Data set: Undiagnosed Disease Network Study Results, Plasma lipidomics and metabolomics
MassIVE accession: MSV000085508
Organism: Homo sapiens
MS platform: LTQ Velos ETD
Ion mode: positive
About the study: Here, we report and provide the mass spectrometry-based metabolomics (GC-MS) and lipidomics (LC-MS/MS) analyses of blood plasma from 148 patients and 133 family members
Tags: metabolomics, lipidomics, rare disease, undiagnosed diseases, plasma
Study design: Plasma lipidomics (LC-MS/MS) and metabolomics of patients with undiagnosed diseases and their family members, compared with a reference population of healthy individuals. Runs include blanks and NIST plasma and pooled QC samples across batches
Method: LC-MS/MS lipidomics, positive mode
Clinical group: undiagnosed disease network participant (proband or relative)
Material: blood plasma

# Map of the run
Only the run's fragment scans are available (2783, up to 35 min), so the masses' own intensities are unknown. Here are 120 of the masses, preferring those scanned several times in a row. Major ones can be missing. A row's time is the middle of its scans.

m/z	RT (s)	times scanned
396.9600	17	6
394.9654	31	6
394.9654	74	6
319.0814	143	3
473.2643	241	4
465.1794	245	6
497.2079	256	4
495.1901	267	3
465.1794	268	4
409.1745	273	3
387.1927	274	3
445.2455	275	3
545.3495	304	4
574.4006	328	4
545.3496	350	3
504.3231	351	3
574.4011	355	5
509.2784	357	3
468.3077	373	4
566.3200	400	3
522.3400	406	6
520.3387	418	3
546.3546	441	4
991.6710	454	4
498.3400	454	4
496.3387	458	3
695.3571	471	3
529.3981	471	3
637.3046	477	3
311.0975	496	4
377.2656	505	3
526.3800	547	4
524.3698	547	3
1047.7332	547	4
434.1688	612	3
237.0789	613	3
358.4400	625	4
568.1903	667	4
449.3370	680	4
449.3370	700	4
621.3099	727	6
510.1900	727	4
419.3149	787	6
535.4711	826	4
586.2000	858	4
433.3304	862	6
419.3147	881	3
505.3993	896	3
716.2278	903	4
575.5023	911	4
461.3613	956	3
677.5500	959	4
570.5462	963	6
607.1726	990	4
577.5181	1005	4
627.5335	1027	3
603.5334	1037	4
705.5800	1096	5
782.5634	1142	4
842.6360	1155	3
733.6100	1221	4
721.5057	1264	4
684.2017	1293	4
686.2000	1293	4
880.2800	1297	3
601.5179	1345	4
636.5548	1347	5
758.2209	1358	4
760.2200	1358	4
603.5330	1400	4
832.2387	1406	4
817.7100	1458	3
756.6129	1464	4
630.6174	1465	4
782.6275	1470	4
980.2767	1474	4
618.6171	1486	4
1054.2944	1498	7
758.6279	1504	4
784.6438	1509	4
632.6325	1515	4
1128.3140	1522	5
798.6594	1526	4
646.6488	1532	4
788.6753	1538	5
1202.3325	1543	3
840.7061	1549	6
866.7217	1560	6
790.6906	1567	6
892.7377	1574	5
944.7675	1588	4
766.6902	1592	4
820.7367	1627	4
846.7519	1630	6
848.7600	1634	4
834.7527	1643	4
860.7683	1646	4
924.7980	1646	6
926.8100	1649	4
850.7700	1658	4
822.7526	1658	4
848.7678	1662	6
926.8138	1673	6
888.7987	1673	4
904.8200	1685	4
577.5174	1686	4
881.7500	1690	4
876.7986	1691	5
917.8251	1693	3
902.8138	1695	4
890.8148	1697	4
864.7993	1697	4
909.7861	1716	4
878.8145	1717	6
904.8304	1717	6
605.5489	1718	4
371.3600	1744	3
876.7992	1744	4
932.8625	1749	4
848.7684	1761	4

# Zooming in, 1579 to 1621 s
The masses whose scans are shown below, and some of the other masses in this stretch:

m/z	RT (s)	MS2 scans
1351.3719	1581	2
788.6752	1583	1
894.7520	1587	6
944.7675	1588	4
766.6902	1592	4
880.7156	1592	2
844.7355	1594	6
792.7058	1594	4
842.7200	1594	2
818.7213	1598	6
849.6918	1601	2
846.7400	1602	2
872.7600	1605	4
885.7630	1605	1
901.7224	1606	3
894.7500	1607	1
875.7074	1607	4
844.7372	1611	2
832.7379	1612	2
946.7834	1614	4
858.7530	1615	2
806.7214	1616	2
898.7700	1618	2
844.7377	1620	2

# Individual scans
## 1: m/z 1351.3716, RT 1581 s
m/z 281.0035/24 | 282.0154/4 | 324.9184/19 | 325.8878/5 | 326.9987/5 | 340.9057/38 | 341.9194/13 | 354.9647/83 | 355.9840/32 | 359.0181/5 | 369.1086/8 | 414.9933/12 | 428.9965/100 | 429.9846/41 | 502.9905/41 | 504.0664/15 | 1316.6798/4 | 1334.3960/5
Likely siloxane background ion. This scan alone may not settle the call.

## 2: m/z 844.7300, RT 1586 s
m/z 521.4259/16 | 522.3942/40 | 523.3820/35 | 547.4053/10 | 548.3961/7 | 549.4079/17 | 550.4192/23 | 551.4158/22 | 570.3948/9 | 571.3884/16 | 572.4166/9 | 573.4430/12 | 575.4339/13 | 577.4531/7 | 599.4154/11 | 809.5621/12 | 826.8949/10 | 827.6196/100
Ion formula probably C53H96NO6+. The selected precursor is its M+2 isotope peak.

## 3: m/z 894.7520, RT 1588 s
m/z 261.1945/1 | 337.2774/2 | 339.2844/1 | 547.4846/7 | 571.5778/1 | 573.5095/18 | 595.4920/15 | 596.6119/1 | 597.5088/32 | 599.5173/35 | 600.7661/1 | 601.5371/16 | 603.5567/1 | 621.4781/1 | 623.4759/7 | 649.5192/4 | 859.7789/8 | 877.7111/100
Composition C57H100NO6+; not identified further.

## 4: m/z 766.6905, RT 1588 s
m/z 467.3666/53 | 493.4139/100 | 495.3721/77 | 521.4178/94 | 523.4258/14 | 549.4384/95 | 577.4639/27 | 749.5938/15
Ion formula probably C47H92NO6+. Much of the strong signal is not assigned to this ion.

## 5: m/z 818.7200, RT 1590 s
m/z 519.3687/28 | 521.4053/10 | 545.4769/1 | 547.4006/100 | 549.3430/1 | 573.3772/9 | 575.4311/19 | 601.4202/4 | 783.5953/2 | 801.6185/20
Ion formula probably C51H96NO6+. This scan alone may not settle the call. Much of the strong signal is not assigned to this ion.

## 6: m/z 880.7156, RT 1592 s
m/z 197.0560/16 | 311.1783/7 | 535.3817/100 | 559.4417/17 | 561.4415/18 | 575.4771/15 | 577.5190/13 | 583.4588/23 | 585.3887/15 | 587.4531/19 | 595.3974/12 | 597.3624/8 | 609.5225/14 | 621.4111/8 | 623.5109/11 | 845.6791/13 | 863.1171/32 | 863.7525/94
Ion formula probably C52H99NO7P+. This scan alone may not settle the call.

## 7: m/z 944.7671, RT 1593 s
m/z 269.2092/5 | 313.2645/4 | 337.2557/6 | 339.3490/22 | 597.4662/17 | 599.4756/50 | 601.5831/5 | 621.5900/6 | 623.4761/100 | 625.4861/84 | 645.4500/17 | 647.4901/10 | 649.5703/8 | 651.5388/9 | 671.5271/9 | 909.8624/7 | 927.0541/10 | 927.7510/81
Ion formula probably C61H102NO6+.

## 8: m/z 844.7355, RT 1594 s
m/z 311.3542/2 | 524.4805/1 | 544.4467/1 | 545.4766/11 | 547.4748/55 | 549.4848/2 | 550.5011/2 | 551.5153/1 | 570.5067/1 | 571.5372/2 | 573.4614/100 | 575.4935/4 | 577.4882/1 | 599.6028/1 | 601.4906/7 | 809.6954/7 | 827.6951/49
Composition C53H98NO6+; not identified further. This scan alone may not settle the call.

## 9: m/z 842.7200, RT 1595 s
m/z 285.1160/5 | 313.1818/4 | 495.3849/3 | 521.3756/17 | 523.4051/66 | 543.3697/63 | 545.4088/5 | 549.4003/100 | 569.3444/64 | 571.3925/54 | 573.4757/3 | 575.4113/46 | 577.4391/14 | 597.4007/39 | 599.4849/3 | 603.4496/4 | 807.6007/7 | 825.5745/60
Ion formula probably C53H96NO6+. This scan alone may not settle the call. Much of the strong signal is not assigned to this ion.

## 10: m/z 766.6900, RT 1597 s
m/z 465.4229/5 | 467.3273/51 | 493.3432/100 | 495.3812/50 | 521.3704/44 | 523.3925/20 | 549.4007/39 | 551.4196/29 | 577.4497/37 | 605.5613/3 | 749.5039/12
Composition C47H92NO6+; not identified further. This scan alone may not settle the call. Much of the strong signal is not assigned to this ion.

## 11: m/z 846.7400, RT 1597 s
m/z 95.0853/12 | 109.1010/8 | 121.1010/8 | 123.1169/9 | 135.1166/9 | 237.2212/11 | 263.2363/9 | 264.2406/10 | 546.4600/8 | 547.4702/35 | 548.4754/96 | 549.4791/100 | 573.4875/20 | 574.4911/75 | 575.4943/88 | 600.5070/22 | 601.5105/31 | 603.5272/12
Small ions: 135.1166 C10H15+, 123.1169 C9H15+, 121.1010 C9H13+, 109.1010 C8H13+, 95.0853 C7H11+.

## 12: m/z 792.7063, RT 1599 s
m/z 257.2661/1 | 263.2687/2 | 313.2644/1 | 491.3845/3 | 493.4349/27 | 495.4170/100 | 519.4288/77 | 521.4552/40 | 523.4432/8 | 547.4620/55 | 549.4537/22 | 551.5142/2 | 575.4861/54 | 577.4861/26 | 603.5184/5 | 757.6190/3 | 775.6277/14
Composition C49H94NO6+; not identified further.

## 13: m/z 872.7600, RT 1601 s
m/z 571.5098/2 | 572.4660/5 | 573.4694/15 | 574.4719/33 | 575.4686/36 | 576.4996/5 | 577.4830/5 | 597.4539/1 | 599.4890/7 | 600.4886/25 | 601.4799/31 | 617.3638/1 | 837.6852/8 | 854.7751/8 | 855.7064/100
Ion formula probably C55H100NO6+. The selected precursor is its M+2 isotope peak.

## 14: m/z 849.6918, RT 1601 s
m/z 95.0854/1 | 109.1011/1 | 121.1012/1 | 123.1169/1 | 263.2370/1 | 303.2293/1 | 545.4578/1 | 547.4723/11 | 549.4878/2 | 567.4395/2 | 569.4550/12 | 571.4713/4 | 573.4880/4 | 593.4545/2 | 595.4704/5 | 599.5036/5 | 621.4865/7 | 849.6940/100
Ion formula probably C53H94NaO6+.
Annotated peaks:
- 95.0854 = C7H11+
- 109.1011 = C8H13+
- 121.1012 = C9H13+
- 123.1169 = C9H15+
- 263.2370 = C18H31O+
- 303.2293 = C18H32NaO2+
- 545.4578 = C35H61O4+
- 547.4723 = C35H63O4+
- 549.4878 = C35H65O4+
- 573.4880 = C37H65O4+
- 593.4545 = C37H62NaO4+
- 599.5036 = C39H67O4+
- 621.4865 = C39H66NaO4+
- 849.6940 = precursor

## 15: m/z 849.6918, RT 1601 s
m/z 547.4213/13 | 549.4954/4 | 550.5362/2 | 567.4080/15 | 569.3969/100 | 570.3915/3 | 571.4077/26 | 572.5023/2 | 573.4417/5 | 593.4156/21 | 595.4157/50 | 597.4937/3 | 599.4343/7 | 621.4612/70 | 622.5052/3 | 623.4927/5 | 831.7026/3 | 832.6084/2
Composition C53H94NaO6+; not identified further. This scan alone may not settle the call. Much of the strong signal is not assigned to this ion.

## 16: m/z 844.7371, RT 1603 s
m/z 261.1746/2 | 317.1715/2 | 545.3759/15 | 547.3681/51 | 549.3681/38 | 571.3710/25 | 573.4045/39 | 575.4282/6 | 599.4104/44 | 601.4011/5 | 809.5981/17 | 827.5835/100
Ion formula probably C53H98NO6+. Much of the strong signal is not assigned to this ion.

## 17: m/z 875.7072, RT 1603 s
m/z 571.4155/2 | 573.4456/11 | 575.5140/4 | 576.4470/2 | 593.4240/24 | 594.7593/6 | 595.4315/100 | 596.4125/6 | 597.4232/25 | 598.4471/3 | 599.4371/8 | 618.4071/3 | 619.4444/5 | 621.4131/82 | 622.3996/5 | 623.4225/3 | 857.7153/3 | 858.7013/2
Ion formula probably C55H96NaO6+.
Annotated peaks:
- 595.4315 = C36H60NaO5+
- 621.4131 = C37H58NaO6+

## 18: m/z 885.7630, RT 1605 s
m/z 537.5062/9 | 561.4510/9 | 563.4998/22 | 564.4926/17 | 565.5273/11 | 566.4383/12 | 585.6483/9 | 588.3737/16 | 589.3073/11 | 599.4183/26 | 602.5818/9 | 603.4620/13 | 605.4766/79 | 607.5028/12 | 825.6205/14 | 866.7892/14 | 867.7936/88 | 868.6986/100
Ion formula probably C55H101N2O6+. Another ion of the same compound would help confirm this.

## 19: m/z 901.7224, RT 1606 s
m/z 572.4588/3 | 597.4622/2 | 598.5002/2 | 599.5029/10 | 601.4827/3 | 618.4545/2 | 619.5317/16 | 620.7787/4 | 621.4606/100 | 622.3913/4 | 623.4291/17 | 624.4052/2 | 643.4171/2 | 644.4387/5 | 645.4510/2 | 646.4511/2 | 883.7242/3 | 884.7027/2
Composition C57H98NaO6+; not identified further. This scan alone may not settle the call. Much of the strong signal is not assigned to this ion.

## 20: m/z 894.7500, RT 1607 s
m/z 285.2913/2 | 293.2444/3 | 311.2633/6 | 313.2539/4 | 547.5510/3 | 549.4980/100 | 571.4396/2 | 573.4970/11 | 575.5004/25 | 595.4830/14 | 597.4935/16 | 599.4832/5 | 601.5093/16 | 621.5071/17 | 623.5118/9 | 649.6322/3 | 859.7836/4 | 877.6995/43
Ion formula probably C57H100NO6+.

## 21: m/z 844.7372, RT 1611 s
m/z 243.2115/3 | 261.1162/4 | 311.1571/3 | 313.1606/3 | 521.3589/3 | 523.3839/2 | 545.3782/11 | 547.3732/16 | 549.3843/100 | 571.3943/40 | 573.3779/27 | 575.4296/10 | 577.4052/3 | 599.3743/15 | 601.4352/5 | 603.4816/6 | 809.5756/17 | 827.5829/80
Ion formula probably C53H98NO6+. Much of the strong signal is not assigned to this ion.

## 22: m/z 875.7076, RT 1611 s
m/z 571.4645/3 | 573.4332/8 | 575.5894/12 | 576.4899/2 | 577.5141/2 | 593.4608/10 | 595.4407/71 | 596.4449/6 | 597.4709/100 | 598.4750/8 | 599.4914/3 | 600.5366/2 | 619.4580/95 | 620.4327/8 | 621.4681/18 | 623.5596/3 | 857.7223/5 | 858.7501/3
Composition C55H96NaO6+; not identified further. This scan alone may not settle the call. Much of the strong signal is not assigned to this ion.

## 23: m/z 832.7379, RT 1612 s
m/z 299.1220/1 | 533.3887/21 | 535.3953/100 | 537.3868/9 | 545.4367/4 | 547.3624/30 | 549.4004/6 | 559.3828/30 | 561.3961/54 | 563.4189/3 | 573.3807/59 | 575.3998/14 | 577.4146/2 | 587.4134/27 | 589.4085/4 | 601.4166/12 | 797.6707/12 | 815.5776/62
Ion formula probably C52H98NO6+. This scan alone may not settle the call. Much of the strong signal is not assigned to this ion.

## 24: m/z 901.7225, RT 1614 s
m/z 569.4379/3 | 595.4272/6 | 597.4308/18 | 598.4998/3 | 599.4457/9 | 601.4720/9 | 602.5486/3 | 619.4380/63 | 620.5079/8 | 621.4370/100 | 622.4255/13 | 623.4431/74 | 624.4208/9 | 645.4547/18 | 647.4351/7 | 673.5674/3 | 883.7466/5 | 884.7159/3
Composition C57H98NaO6+; not identified further. This scan alone may not settle the call. Much of the strong signal is not assigned to this ion.

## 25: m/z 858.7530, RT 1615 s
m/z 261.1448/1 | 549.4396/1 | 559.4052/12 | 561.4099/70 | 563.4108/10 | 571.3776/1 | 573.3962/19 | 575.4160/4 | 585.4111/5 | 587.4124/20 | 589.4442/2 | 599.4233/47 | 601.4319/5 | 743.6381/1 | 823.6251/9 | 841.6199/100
Composition C54H100NO6+; not identified further. This scan alone may not settle the call. Much of the strong signal is not assigned to this ion.

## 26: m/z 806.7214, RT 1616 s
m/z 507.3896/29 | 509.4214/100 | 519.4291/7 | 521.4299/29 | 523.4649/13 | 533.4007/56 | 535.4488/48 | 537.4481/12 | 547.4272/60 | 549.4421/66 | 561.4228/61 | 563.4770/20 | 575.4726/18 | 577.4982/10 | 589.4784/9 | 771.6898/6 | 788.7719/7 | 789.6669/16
Ion formula probably C50H96NO6+.

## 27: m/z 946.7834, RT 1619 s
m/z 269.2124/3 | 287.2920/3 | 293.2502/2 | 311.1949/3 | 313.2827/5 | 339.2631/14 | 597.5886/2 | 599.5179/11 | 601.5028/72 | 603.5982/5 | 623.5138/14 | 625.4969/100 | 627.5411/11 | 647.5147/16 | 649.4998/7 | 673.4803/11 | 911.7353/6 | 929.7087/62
Ion formula probably C61H104NO6+. Much of the strong signal is not assigned to this ion.

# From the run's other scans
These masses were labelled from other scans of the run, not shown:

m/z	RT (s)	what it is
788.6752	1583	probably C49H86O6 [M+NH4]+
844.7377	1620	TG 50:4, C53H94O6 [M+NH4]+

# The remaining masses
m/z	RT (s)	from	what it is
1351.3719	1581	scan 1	probably a siloxane background ion
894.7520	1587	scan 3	probably C57H100NO6+
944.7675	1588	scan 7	tentatively C61H102NO6+
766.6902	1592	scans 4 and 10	tentatively C47H92NO6+ (the spectrum may be mixed)
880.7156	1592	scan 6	tentatively C52H99NO7P+
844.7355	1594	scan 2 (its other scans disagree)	perhaps an isotope peak of C53H96NO6+
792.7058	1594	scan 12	probably C49H94NO6+
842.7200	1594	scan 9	tentatively C53H96NO6+ (the spectrum may be mixed)
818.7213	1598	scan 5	tentatively C51H96NO6+ (the spectrum may be mixed)
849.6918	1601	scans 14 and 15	tentatively C53H94NaO6+
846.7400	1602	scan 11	unlabelled
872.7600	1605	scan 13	perhaps an isotope peak of C55H100NO6+
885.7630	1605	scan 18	tentatively C55H101N2O6+
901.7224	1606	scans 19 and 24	probably C57H98NaO6+ (the spectrum may be mixed)
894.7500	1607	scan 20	tentatively C57H100NO6+
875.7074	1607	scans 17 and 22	tentatively C55H96NaO6+
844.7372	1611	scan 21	tentatively C53H98NO6+ (the spectrum may be mixed)
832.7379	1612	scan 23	tentatively C52H98NO6+ (the spectrum may be mixed)
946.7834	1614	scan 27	tentatively C61H104NO6+ (the spectrum may be mixed)
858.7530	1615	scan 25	probably C54H100NO6+ (the spectrum may be mixed)
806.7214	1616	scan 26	tentatively C50H96NO6+
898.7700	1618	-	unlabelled